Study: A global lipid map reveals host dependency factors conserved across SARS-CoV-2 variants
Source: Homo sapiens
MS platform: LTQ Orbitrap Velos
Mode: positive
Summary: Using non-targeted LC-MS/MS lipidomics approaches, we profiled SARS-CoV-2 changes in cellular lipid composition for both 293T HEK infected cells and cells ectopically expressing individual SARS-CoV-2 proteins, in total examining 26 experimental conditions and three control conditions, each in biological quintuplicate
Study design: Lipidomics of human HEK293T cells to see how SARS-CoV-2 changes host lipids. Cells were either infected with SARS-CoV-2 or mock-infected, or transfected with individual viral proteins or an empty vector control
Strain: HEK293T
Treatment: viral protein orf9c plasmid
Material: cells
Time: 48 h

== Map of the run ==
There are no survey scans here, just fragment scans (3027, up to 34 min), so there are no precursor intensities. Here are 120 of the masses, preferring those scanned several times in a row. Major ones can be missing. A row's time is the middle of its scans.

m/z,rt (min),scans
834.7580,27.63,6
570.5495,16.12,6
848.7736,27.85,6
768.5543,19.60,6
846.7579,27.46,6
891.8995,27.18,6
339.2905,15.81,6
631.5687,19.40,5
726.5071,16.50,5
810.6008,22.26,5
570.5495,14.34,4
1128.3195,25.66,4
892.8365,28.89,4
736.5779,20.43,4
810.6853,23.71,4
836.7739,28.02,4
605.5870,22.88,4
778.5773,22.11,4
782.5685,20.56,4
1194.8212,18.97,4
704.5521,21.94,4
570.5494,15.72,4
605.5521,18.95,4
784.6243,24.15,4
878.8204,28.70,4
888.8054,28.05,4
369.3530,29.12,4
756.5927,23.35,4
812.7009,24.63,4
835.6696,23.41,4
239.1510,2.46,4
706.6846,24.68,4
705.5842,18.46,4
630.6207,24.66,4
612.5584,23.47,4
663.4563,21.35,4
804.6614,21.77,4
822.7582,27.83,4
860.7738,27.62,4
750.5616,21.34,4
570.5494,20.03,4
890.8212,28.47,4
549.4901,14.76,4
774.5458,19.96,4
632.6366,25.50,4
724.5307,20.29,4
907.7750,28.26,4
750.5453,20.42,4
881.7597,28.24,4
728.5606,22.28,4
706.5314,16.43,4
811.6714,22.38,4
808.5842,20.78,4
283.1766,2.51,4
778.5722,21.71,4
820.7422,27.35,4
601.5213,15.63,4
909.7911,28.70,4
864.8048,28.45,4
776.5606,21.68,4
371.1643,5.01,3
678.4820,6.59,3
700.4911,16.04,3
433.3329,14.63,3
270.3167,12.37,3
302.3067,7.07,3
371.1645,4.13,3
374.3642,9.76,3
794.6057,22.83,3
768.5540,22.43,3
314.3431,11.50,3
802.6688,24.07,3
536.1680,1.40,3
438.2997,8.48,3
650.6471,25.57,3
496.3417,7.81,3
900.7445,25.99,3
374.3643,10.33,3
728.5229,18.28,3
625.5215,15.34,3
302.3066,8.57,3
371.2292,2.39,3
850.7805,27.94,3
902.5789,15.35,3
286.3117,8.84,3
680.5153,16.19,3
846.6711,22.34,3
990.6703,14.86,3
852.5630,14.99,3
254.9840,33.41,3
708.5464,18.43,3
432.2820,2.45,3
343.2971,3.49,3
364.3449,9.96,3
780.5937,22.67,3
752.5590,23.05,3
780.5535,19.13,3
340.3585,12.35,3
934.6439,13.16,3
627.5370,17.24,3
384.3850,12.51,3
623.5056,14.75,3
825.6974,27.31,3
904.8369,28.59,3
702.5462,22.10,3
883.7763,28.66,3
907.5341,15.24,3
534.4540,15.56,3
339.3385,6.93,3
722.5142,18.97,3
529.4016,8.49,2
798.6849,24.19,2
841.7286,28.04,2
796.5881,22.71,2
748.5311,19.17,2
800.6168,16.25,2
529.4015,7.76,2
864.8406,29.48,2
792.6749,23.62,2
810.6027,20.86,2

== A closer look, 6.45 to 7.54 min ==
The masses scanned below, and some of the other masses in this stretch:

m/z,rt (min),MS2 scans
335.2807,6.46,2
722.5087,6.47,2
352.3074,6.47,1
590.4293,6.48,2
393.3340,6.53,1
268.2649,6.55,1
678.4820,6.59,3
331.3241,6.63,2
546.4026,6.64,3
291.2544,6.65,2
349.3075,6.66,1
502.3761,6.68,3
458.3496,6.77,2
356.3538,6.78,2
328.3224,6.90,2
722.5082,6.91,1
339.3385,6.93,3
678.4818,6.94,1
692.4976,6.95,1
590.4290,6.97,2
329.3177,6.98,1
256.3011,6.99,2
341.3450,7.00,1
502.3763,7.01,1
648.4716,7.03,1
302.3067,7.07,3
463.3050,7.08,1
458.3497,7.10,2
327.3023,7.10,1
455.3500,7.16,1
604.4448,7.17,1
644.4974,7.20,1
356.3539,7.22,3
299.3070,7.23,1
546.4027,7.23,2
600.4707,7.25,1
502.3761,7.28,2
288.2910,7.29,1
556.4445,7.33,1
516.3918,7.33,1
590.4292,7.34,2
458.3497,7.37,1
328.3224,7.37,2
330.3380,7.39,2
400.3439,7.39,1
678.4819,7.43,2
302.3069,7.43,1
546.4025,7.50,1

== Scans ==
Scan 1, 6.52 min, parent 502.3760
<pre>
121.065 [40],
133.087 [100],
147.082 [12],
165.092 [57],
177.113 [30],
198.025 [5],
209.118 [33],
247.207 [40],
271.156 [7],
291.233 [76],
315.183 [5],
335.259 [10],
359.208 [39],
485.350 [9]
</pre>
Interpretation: Peaks explained: 359.208 C18H31O7+, 247.207 C17H27O+, 209.118 C12H17O3+, 165.092 C10H13O2+, 147.082 C10H11O+, 121.065 C8H9O+. [M+NH4]+ of C27H48O7; a weak lead is CCCCCCCCCc1ccc(OCCOCCOCCOCCOCCOCCO)cc1 or something close to it. Confidence 0.51. Class: Benzene and substituted derivatives.
Ranked candidates for C27H48O7 [M+NH4]+: CCCCCCCCCc1ccc(OCCOCCOCCOCCOCCOCCO)cc1 (37%); CCCCCCC(C)(C)c1ccc(OCCOCCOCCOCCOCCOCCO)cc1 (29%); CCC(C)CCC(CC)c1ccc(OCCOCCOCCOCCOCCOCCO)cc1 (4%); something else (30%)

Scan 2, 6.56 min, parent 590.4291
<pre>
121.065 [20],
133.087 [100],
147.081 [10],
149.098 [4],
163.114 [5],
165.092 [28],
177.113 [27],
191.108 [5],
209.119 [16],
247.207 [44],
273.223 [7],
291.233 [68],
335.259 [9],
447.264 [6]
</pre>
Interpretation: Fragments: 291.233 C19H31O2+, 247.207 C17H27O+, 165.092 C10H13O2+. [M+NH4]+ of C31H56O9; a weak lead is CCCCCCCCCc1ccc(OCCOCCOCCOCCOCCOCCOCCOCCO)cc1 or something close to it. Confidence 0.52.
Ranked candidates for C31H56O9 [M+NH4]+: CCCCCCCCCc1ccc(OCCOCCOCCOCCOCCOCCOCCOCCO)cc1 (29%); CCC(C)CCC(CC)c1ccc(OCCOCCOCCOCCOCCOCCOCCOCCO)cc1 (4%); CCCCCCC(C)(C)c1ccc(OCCOCCOCCOCCOCCOCCOCCOCCO)cc1 (4%); CCCCC(CCCC)c1ccc(OCCOCCOCCOCCOCCOCCOCCOCCO)cc1 (3%); something else (60%)

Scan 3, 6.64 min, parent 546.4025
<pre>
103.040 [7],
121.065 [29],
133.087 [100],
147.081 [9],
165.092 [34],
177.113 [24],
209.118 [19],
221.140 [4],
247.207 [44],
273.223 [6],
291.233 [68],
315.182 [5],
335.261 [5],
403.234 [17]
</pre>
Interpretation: Fragment formulas: 403.234 C20H35O8+, 291.233 C19H31O2+, 247.207 C17H27O+, 209.118 C12H17O3+, 165.092 C10H13O2+, 121.065 C8H9O+. [M+NH4]+ of C29H52O8; a weak lead is CCCCCCCCCc1ccc(OCCOCCOCCOCCOCCOCCOCCO)cc1 or something close to it. Confidence 0.51.
Ranked candidates for C29H52O8 [M+NH4]+: CCCCCCCCCc1ccc(OCCOCCOCCOCCOCCOCCOCCO)cc1 (21%); CCCCCCC(C)(C)c1ccc(OCCOCCOCCOCCOCCOCCOCCO)cc1 (17%); something else (62%)

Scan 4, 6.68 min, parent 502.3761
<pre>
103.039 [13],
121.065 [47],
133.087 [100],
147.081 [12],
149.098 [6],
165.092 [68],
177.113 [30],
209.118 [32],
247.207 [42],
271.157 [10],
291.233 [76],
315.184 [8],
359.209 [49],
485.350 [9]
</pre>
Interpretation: Assigned product ions: 359.209 C18H31O7+, 165.092 C10H13O2+. [M+NH4]+ of C27H48O7; a weak lead is CCCCCCCCCc1ccc(OCCOCCOCCOCCOCCOCCO)cc1 or something close to it. Confidence 0.52. Class: Benzene and substituted derivatives.
Ranked candidates for C27H48O7 [M+NH4]+: CCCCCCCCCc1ccc(OCCOCCOCCOCCOCCOCCO)cc1 (37%); CCCCCCC(C)(C)c1ccc(OCCOCCOCCOCCOCCOCCO)cc1 (29%); CCC(C)CCC(CC)c1ccc(OCCOCCOCCOCCOCCOCCO)cc1 (4%); something else (30%)

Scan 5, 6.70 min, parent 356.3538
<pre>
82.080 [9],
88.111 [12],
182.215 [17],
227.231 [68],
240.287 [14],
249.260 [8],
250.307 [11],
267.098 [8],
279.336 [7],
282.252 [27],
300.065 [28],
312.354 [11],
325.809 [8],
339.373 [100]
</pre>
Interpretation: Ion formula probably C22H46NO2+. Some main peaks are unassigned, so the spectrum may be mixed.

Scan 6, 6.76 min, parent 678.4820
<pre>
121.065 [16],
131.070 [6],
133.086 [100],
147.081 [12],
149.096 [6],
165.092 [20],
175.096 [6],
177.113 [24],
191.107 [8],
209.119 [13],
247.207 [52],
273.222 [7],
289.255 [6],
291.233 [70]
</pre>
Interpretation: Fragments: 291.233 C19H31O2+, 247.207 C17H27O+, 177.113 C8H17O4+, 133.086 C6H13O3+. [M+NH4]+ of C35H64O11; a weak lead is CCCCCCCCCc1ccc(OCCOCCOCCOCCOCCOCCOCCOCCOCCOCCO)cc1 or something close to it. Confidence 0.52. Class: Phenol ethers.
Ranked candidates for C35H64O11 [M+NH4]+: CCCCCCCCCc1ccc(OCCOCCOCCOCCOCCOCCOCCOCCOCCOCCO)cc1 (34%); CC(C)CC(C)CC(C)c1ccc(OCCOCCOCCOCCOCCOCCOCCOCCOCCOCCO)cc1 (6%); CCC(C)CCC(CC)c1ccc(OCCOCCOCCOCCOCCOCCOCCOCCOCCOCCO)cc1 (6%); CCCCCCC(C)(C)c1ccc(OCCOCCOCCOCCOCCOCCOCCOCCOCCOCCO)cc1 (4%); CC(C)CCCCCCc1ccc(OCCOCCOCCOCCOCCOCCOCCOCCOCCOCCO)cc1 (3%); something else (47%)

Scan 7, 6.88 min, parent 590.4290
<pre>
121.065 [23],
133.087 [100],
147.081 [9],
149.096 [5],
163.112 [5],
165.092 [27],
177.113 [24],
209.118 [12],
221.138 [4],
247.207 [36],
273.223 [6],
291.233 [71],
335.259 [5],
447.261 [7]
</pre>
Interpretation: Assigned ions: 291.233 C19H31O2+, 247.207 C17H27O+. [M+NH4]+ of C31H56O9; a weak lead is CCCCCCCCCc1ccc(OCCOCCOCCOCCOCCOCCOCCOCCO)cc1 or something close to it. Confidence 0.52.
Ranked candidates for C31H56O9 [M+NH4]+: CCCCCCCCCc1ccc(OCCOCCOCCOCCOCCOCCOCCOCCO)cc1 (32%); CCCCCCC(C)(C)c1ccc(OCCOCCOCCOCCOCCOCCOCCOCCO)cc1 (6%); CCC(C)CCC(CC)c1ccc(OCCOCCOCCOCCOCCOCCOCCOCCO)cc1 (4%); CCCCC(CCCC)c1ccc(OCCOCCOCCOCCOCCOCCOCCOCCO)cc1 (4%); CCCCCC(C)(CC)c1ccc(OCCOCCOCCOCCOCCOCCOCCOCCO)cc1 (3%); something else (51%)

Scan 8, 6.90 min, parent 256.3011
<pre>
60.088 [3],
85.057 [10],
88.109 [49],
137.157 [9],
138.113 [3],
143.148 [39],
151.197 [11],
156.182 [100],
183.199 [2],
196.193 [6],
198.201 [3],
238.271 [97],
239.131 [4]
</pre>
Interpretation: Ion formula probably C17H38N+. This scan alone may not settle the call. Some main peaks are unassigned, so the spectrum may be mixed.

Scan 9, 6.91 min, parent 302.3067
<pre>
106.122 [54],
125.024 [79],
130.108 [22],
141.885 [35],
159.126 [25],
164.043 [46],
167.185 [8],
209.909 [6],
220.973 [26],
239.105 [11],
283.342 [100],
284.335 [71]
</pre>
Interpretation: Ion formula probably C18H40NO2+. Some main peaks are unassigned, so the spectrum may be mixed.

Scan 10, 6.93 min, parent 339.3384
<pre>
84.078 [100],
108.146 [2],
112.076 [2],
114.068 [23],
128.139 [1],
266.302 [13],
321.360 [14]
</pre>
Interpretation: Ion formula probably C21H43N2O+. This scan alone may not settle the call. Some main peaks are unassigned, so the spectrum may be mixed.

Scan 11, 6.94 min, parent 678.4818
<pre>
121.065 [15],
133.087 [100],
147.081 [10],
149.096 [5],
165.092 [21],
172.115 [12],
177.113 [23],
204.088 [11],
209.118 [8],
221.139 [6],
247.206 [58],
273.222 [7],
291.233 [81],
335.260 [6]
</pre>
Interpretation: Assigned ions: 291.233 C19H31O2+, 247.206 C17H27O+, 177.113 C8H17O4+, 165.092 C10H13O2+, 133.087 C6H13O3+, 121.065 C8H9O+. [M+NH4]+ of C35H64O11; a weak lead is CCCCCCCCCc1ccc(OCCOCCOCCOCCOCCOCCOCCOCCOCCOCCO)cc1 or something close to it. Confidence 0.52. Class: Phenol ethers.
Ranked candidates for C35H64O11 [M+NH4]+: CCCCCCCCCc1ccc(OCCOCCOCCOCCOCCOCCOCCOCCOCCOCCO)cc1 (34%); CC(C)CC(C)CC(C)c1ccc(OCCOCCOCCOCCOCCOCCOCCOCCOCCOCCO)cc1 (6%); CCC(C)CCC(CC)c1ccc(OCCOCCOCCOCCOCCOCCOCCOCCOCCOCCO)cc1 (6%); CCCCCCC(C)(C)c1ccc(OCCOCCOCCOCCOCCOCCOCCOCCOCCOCCO)cc1 (4%); CC(C)CCCCCCc1ccc(OCCOCCOCCOCCOCCOCCOCCOCCOCCOCCO)cc1 (3%); something else (47%)

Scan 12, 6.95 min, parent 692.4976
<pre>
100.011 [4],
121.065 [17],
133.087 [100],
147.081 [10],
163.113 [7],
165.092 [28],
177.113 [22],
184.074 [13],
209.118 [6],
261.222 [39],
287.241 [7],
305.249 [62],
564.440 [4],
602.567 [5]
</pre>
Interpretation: Fragments: 305.249 C20H33O2+, 261.222 C18H29O+, 165.092 C10H13O2+, 133.087 C6H13O3+. C36H70NO11+; most likely C36H66O11 as [M+NH4]+. No structure assigned. Confidence 0.90.
Ranked candidates for C36H66O11 [M+NH4]+: CCCCCCCCCCc1ccc(OCCOCCOCCOCCOCCOCCOCCOCCOCCOCCO)cc1 (in silico) (19%); CCCCCCCCCCc1ccccc1OCCOCCOCCOCCOCCOCCOCCOCCOCCOCCO (4%); something else (77%)

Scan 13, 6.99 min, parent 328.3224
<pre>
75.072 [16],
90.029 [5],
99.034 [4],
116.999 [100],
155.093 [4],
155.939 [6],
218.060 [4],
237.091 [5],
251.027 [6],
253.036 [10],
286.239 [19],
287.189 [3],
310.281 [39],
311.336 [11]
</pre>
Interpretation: Composition C20H42NO2+; not identified further. Some main peaks are unassigned, so the spectrum may be mixed.

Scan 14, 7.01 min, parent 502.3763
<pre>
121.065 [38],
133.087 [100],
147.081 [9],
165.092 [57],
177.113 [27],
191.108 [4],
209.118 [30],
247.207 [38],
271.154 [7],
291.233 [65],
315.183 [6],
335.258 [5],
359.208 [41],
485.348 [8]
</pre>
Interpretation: Assigned product ions: 359.208 C18H31O7+, 247.207 C17H27O+, 209.118 C12H17O3+, 165.092 C10H13O2+, 147.081 C10H11O+, 121.065 C8H9O+. [M+NH4]+ of C27H48O7; a weak lead is CCCCCCCCCc1ccc(OCCOCCOCCOCCOCCOCCO)cc1 or something close to it. Confidence 0.52. Class: Benzene and substituted derivatives.
Ranked candidates for C27H48O7 [M+NH4]+: CCCCCCCCCc1ccc(OCCOCCOCCOCCOCCOCCO)cc1 (37%); CCCCCCC(C)(C)c1ccc(OCCOCCOCCOCCOCCOCCO)cc1 (29%); CCC(C)CCC(CC)c1ccc(OCCOCCOCCOCCOCCOCCO)cc1 (4%); something else (30%)

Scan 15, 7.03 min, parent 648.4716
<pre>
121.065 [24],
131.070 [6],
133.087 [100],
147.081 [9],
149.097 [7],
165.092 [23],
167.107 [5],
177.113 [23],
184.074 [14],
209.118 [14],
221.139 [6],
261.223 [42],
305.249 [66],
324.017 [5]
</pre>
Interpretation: Fragment formulas: 305.249 C20H33O2+, 261.223 C18H29O+. C34H66NO10+; most likely C34H62O10 as [M+NH4]+. No structure assigned. Confidence 0.95.
Ranked candidates for C34H62O10 [M+NH4]+: CCCCCCCCCCc1ccc(OCCOCCOCCOCCOCCOCCOCCOCCOCCO)cc1 (in silico) (15%); something else (85%)

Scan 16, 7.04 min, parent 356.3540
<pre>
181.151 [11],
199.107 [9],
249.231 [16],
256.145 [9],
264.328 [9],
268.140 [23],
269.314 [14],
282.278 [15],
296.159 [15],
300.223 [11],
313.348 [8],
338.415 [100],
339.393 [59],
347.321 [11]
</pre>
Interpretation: Ion formula probably C22H46NO2+. Some main peaks are unassigned, so the spectrum may be mixed.

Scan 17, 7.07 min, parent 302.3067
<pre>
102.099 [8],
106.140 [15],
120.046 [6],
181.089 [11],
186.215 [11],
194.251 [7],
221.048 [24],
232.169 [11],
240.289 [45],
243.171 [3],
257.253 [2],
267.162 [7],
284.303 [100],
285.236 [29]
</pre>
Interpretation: Ion formula probably C18H40NO2+. Some main peaks are unassigned, so the spectrum may be mixed.

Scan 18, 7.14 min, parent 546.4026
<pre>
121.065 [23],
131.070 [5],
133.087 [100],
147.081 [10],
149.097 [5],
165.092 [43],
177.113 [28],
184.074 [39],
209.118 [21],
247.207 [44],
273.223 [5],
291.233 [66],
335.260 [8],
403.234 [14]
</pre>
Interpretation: Candidate ion formulas, none certain: C29H56NO8+ 0.83. Assuming C29H56NO8+: assigned product ions: 291.233 C19H31O2+, 247.207 C17H27O+, 165.092 C10H13O2+.

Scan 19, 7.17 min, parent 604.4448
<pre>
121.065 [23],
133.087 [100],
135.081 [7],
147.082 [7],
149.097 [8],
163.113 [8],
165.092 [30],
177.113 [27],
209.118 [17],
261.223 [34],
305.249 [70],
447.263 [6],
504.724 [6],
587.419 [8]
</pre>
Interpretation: Fragment formulas: 305.249 C20H33O2+, 261.223 C18H29O+. C32H62NO9+; most likely C32H58O9 as [M+NH4]+. No structure assigned. Confidence 0.91.
Ranked candidates for C32H58O9 [M+NH4]+: CCCCCCCCCCc1ccc(OCCOCCOCCOCCOCCOCCOCCOCCO)cc1 (in silico) (7%); CCCCCCCC(C)(C)c1ccc(OCCOCCOCCOCCOCCOCCOCCOCCO)cc1 (in silico) (4%); something else (89%)

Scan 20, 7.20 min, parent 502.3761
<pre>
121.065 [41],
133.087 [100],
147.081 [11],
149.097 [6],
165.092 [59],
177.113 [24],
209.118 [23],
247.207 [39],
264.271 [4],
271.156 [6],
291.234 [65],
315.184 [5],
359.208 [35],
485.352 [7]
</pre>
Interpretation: Fragments: 165.092 C10H13O2+, 121.065 C8H9O+. [M+NH4]+ of C27H48O7; a weak lead is CCCCCCCCCc1ccc(OCCOCCOCCOCCOCCOCCO)cc1 or something close to it. Confidence 0.52. Class: Benzene and substituted derivatives.
Ranked candidates for C27H48O7 [M+NH4]+: CCCCCCCCCc1ccc(OCCOCCOCCOCCOCCOCCO)cc1 (37%); CCCCCCC(C)(C)c1ccc(OCCOCCOCCOCCOCCOCCO)cc1 (29%); CCC(C)CCC(CC)c1ccc(OCCOCCOCCOCCOCCOCCO)cc1 (4%); something else (30%)

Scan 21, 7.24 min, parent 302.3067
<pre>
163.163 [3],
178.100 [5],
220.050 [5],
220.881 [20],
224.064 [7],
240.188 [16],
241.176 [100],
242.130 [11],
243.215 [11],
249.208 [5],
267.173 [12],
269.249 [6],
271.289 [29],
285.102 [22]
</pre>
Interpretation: Composition C18H40NO2+; not identified further. Some main peaks are unassigned, so the spectrum may be mixed.

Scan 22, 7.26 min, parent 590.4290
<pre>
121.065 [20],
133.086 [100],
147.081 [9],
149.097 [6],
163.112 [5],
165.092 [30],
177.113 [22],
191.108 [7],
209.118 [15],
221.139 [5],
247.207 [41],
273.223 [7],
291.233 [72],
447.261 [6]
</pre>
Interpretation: Assigned product ions: 291.233 C19H31O2+, 247.207 C17H27O+. [M+NH4]+ of C31H56O9; a weak lead is CCCCCCCCCc1ccc(OCCOCCOCCOCCOCCOCCOCCOCCO)cc1 or something close to it. Confidence 0.52.
Ranked candidates for C31H56O9 [M+NH4]+: CCCCCCCCCc1ccc(OCCOCCOCCOCCOCCOCCOCCOCCO)cc1 (29%); CCC(C)CCC(CC)c1ccc(OCCOCCOCCOCCOCCOCCOCCOCCO)cc1 (4%); CCCCCCC(C)(C)c1ccc(OCCOCCOCCOCCOCCOCCOCCOCCO)cc1 (4%); CCCCC(CCCC)c1ccc(OCCOCCOCCOCCOCCOCCOCCOCCO)cc1 (3%); something else (60%)

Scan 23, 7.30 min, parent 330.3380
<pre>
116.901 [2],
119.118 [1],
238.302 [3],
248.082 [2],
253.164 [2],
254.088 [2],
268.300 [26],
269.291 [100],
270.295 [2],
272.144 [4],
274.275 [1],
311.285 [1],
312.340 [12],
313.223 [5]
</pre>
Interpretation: Ion formula probably C20H44NO2+. Some main peaks are unassigned, so the spectrum may be mixed.

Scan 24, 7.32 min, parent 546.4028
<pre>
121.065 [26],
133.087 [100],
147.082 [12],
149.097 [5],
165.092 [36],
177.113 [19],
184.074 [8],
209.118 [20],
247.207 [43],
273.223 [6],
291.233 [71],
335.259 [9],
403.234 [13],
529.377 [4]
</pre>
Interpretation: Fragment formulas: 403.234 C20H35O8+, 291.233 C19H31O2+, 247.207 C17H27O+, 209.118 C12H17O3+, 165.092 C10H13O2+, 121.065 C8H9O+. [M+NH4]+ of C29H52O8; a weak lead is CCCCCCCCCc1ccc(OCCOCCOCCOCCOCCOCCOCCO)cc1 or something close to it. Confidence 0.51.
Ranked candidates for C29H52O8 [M+NH4]+: CCCCCCCCCc1ccc(OCCOCCOCCOCCOCCOCCOCCO)cc1 (21%); CCCCCCC(C)(C)c1ccc(OCCOCCOCCOCCOCCOCCOCCO)cc1 (17%); something else (62%)

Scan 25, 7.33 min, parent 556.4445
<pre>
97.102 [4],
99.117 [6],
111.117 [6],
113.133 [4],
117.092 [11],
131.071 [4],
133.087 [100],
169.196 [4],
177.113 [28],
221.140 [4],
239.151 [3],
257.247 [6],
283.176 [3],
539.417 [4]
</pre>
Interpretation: Assigned ions: 177.113 C8H17O4+, 133.087 C6H13O3+. [M+NH4]+ of C28H58O9; a weak lead is Octaethylene glycol monododecyl ether, CCCCCCCCCCCCOCCOCCOCCOCCOCCOCCOCCOCCO or something close to it. Confidence 0.70. Class: Organooxygen compounds.

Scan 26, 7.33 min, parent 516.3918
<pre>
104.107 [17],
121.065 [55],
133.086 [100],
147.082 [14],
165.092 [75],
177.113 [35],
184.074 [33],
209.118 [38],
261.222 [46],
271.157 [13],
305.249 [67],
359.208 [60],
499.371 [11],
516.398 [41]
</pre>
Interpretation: Candidate ion formulas, none certain: C28H54NO7+ 0.52. Assuming C28H54NO7+: fragment formulas: 359.208 C18H31O7+, 165.092 C10H13O2+, 121.065 C8H9O+.

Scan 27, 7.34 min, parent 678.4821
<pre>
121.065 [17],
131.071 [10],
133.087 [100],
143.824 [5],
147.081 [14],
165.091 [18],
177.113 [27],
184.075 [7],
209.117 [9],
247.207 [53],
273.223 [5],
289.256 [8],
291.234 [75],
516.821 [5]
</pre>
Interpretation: Fragment formulas: 291.234 C19H31O2+, 247.207 C17H27O+, 177.113 C8H17O4+, 133.087 C6H13O3+. [M+NH4]+ of C35H64O11; a weak lead is CCCCCCCCCc1ccc(OCCOCCOCCOCCOCCOCCOCCOCCOCCOCCO)cc1 or something close to it. Confidence 0.52. Class: Phenol ethers.
Ranked candidates for C35H64O11 [M+NH4]+: CCCCCCCCCc1ccc(OCCOCCOCCOCCOCCOCCOCCOCCOCCOCCO)cc1 (34%); CC(C)CC(C)CC(C)c1ccc(OCCOCCOCCOCCOCCOCCOCCOCCOCCOCCO)cc1 (6%); CCC(C)CCC(CC)c1ccc(OCCOCCOCCOCCOCCOCCOCCOCCOCCOCCO)cc1 (6%); CCCCCCC(C)(C)c1ccc(OCCOCCOCCOCCOCCOCCOCCOCCOCCOCCO)cc1 (4%); CC(C)CCCCCCc1ccc(OCCOCCOCCOCCOCCOCCOCCOCCOCCOCCO)cc1 (3%); something else (47%)

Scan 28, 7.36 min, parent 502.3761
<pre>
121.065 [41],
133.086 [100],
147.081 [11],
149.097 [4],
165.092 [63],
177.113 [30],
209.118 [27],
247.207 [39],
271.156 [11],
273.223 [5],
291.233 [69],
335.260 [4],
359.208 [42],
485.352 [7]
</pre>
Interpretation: Peaks explained: 359.208 C18H31O7+, 247.207 C17H27O+, 209.118 C12H17O3+, 165.092 C10H13O2+, 147.081 C10H11O+, 121.065 C8H9O+. [M+NH4]+ of C27H48O7; a weak lead is CCCCCCCCCc1ccc(OCCOCCOCCOCCOCCOCCO)cc1 or something close to it. Confidence 0.52. Class: Benzene and substituted derivatives.
Ranked candidates for C27H48O7 [M+NH4]+: CCCCCCCCCc1ccc(OCCOCCOCCOCCOCCOCCO)cc1 (37%); CCCCCCC(C)(C)c1ccc(OCCOCCOCCOCCOCCOCCO)cc1 (29%); CCC(C)CCC(CC)c1ccc(OCCOCCOCCOCCOCCOCCO)cc1 (4%); something else (30%)

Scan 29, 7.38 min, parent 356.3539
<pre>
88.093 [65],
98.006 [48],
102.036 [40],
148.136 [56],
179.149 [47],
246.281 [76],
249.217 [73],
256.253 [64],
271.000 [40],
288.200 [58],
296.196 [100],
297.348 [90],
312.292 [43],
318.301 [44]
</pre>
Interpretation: Ion formula probably C22H46NO2+. Some main peaks are unassigned, so the spectrum may be mixed.

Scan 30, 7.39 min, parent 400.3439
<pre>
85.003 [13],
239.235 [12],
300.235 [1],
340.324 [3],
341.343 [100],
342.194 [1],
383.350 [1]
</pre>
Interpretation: Composition C23H46NO4+; not identified further. Confidence 0.96.

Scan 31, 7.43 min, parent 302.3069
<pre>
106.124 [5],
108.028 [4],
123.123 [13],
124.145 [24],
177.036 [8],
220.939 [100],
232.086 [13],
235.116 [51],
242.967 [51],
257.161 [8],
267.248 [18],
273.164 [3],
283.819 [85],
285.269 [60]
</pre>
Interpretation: Ion formula probably C18H40NO2+. Some main peaks are unassigned, so the spectrum may be mixed.

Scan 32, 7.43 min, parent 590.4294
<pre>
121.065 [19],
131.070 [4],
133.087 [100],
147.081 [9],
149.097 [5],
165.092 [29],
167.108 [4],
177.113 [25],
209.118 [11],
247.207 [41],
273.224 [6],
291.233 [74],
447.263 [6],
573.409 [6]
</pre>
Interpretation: Assigned ions: 291.233 C19H31O2+, 247.207 C17H27O+, 165.092 C10H13O2+. [M+NH4]+ of C31H56O9; a weak lead is CCCCCCCCCc1ccc(OCCOCCOCCOCCOCCOCCOCCOCCO)cc1 or something close to it. Confidence 0.52.
Ranked candidates for C31H56O9 [M+NH4]+: CCCCCCCCCc1ccc(OCCOCCOCCOCCOCCOCCOCCOCCO)cc1 (29%); CCC(C)CCC(CC)c1ccc(OCCOCCOCCOCCOCCOCCOCCOCCO)cc1 (4%); CCCCCCC(C)(C)c1ccc(OCCOCCOCCOCCOCCOCCOCCOCCO)cc1 (4%); CCCCC(CCCC)c1ccc(OCCOCCOCCOCCOCCOCCOCCOCCO)cc1 (3%); something else (60%)

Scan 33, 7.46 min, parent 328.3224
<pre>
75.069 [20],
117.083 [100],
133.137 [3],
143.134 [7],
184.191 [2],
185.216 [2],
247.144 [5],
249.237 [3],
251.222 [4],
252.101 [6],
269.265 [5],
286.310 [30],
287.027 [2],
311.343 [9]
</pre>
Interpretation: Composition C20H42NO2+; not identified further. Some main peaks are unassigned, so the spectrum may be mixed.

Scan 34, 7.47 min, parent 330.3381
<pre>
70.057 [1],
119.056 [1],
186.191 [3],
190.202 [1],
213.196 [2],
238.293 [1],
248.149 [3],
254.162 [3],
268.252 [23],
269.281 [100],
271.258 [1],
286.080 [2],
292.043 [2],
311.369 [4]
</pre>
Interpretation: Composition C20H44NO2+; not identified further. This scan alone may not settle the call. Some main peaks are unassigned, so the spectrum may be mixed.

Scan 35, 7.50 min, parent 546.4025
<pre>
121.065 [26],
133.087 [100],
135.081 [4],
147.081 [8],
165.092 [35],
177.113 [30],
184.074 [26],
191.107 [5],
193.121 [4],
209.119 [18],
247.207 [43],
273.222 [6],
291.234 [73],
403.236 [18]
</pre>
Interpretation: Peaks explained: 403.236 C20H35O8+, 291.234 C19H31O2+, 247.207 C17H27O+, 209.119 C12H17O3+, 165.092 C10H13O2+, 121.065 C8H9O+. [M+NH4]+ of C29H52O8; a weak lead is CCCCCCCCCc1ccc(OCCOCCOCCOCCOCCOCCOCCO)cc1 or something close to it. Confidence 0.51.
Ranked candidates for C29H52O8 [M+NH4]+: CCCCCCCCCc1ccc(OCCOCCOCCOCCOCCOCCOCCO)cc1 (21%); CCCCCCC(C)(C)c1ccc(OCCOCCOCCOCCOCCOCCOCCO)cc1 (17%); something else (62%)

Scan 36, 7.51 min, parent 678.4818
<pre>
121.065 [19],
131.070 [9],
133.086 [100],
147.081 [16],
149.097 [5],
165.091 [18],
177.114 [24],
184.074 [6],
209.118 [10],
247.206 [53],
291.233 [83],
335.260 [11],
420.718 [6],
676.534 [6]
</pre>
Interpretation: Fragment formulas: 291.233 C19H31O2+, 247.206 C17H27O+, 177.114 C8H17O4+, 133.086 C6H13O3+. [M+NH4]+ of C35H64O11; a weak lead is CCCCCCCCCc1ccc(OCCOCCOCCOCCOCCOCCOCCOCCOCCOCCO)cc1 or something close to it. Confidence 0.52. Class: Phenol ethers.
Ranked candidates for C35H64O11 [M+NH4]+: CCCCCCCCCc1ccc(OCCOCCOCCOCCOCCOCCOCCOCCOCCOCCO)cc1 (34%); CC(C)CC(C)CC(C)c1ccc(OCCOCCOCCOCCOCCOCCOCCOCCOCCOCCO)cc1 (6%); CCC(C)CCC(CC)c1ccc(OCCOCCOCCOCCOCCOCCOCCOCCOCCOCCO)cc1 (6%); CCCCCCC(C)(C)c1ccc(OCCOCCOCCOCCOCCOCCOCCOCCOCCOCCO)cc1 (4%); CC(C)CCCCCCc1ccc(OCCOCCOCCOCCOCCOCCOCCOCCOCCOCCO)cc1 (3%); something else (47%)

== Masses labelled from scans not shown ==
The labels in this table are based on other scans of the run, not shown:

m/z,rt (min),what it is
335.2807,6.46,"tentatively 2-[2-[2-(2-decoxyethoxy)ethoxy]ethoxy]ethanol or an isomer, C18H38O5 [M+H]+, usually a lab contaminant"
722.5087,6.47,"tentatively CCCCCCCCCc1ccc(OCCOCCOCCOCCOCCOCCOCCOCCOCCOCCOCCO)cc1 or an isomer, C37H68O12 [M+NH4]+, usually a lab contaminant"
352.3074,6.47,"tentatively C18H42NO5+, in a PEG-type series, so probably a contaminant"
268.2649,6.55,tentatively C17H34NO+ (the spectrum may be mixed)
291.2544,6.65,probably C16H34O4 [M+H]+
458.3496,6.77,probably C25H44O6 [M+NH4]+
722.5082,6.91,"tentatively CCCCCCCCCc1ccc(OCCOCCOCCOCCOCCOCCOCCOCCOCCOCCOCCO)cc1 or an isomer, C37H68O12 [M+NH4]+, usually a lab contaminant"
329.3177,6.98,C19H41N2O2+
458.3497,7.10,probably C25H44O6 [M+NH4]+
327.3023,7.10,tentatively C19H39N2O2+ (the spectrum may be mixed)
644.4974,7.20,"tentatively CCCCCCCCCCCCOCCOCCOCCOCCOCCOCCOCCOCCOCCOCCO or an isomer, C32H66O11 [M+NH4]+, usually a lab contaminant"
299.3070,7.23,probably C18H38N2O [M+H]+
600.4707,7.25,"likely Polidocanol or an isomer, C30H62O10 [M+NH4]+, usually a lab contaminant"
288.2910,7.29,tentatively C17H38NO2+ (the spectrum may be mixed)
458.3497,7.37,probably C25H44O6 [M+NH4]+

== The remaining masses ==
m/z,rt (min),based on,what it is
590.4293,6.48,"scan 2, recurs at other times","tentatively CCCCCCCCCc1ccc(OCCOCCOCCOCCOCCOCCOCCOCCO)cc1 or an isomer, C31H56O9 [M+NH4]+, usually a lab contaminant (perhaps background, or a peak's tail)"
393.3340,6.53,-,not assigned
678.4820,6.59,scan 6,"tentatively CCCCCCCCCc1ccc(OCCOCCOCCOCCOCCOCCOCCOCCOCCOCCO)cc1 or an isomer, C35H64O11 [M+NH4]+, usually a lab contaminant"
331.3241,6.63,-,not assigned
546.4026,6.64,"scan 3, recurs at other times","tentatively CCCCCCCCCc1ccc(OCCOCCOCCOCCOCCOCCOCCO)cc1 or an isomer, C29H52O8 [M+NH4]+, usually a lab contaminant (perhaps background, or a peak's tail)"
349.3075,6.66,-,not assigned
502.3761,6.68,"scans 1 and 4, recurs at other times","tentatively CCCCCCCCCc1ccc(OCCOCCOCCOCCOCCOCCO)cc1 or an isomer, C27H48O7 [M+NH4]+, usually a lab contaminant (perhaps background, or a peak's tail)"
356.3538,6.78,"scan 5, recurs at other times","tentatively C22H46NO2+ (the spectrum may be mixed) (perhaps background, or a peak's tail)"
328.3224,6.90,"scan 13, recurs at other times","probably C20H42NO2+ (the spectrum may be mixed) (perhaps background, or a peak's tail)"
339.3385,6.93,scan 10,tentatively C21H43N2O+ (the spectrum may be mixed)
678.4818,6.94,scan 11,"tentatively CCCCCCCCCc1ccc(OCCOCCOCCOCCOCCOCCOCCOCCOCCOCCO)cc1 or an isomer, C35H64O11 [M+NH4]+, usually a lab contaminant"
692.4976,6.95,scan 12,probably C36H66O11 [M+NH4]+
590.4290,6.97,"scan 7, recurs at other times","tentatively CCCCCCCCCc1ccc(OCCOCCOCCOCCOCCOCCOCCOCCO)cc1 or an isomer, C31H56O9 [M+NH4]+, usually a lab contaminant (perhaps background, or a peak's tail)"
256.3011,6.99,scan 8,tentatively C17H38N+ (the spectrum may be mixed)
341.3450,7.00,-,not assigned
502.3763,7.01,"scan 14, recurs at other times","tentatively CCCCCCCCCc1ccc(OCCOCCOCCOCCOCCOCCO)cc1 or an isomer, C27H48O7 [M+NH4]+, usually a lab contaminant (perhaps background, or a peak's tail)"
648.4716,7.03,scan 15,probably C34H62O10 [M+NH4]+
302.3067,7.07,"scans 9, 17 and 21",tentatively C18H40NO2+ (the spectrum may be mixed)
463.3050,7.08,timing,probably [M+Na]+ of the molecule that gives 458.3497 (C25H44O6)
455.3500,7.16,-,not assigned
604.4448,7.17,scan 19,probably C32H58O9 [M+NH4]+
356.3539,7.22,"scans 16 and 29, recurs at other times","tentatively C22H46NO2+ (the spectrum may be mixed) (perhaps background, or a peak's tail)"
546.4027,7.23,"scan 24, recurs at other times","tentatively CCCCCCCCCc1ccc(OCCOCCOCCOCCOCCOCCOCCO)cc1 or an isomer, C29H52O8 [M+NH4]+, usually a lab contaminant (perhaps background, or a peak's tail)"
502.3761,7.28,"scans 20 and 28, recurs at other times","tentatively CCCCCCCCCc1ccc(OCCOCCOCCOCCOCCOCCO)cc1 or an isomer, C27H48O7 [M+NH4]+, usually a lab contaminant (perhaps background, or a peak's tail)"
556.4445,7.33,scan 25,"tentatively Octaethylene glycol monododecyl ether or an isomer, C28H58O9 [M+NH4]+, usually a lab contaminant"
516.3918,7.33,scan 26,not assigned
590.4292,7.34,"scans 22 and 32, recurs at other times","tentatively CCCCCCCCCc1ccc(OCCOCCOCCOCCOCCOCCOCCOCCO)cc1 or an isomer, C31H56O9 [M+NH4]+, usually a lab contaminant (perhaps background, or a peak's tail)"
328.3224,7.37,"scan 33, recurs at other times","probably C20H42NO2+ (the spectrum may be mixed) (perhaps background, or a peak's tail)"
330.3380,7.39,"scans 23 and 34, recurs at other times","tentatively C20H44NO2+ (the spectrum may be mixed) (perhaps background, or a peak's tail)"
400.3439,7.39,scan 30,C23H46NO4+
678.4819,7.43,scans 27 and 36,"tentatively CCCCCCCCCc1ccc(OCCOCCOCCOCCOCCOCCOCCOCCOCCOCCO)cc1 or an isomer, C35H64O11 [M+NH4]+, usually a lab contaminant"
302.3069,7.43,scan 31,tentatively C18H40NO2+ (the spectrum may be mixed)
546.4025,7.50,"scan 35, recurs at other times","tentatively CCCCCCCCCc1ccc(OCCOCCOCCOCCOCCOCCOCCO)cc1 or an isomer, C29H52O8 [M+NH4]+, usually a lab contaminant (perhaps background, or a peak's tail)"

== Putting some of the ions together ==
- At 7.10 min, 2 masses probably come from one molecule, C25H44O6: 458.3497 [M+NH4]+ and 463.3050 [M+Na]+.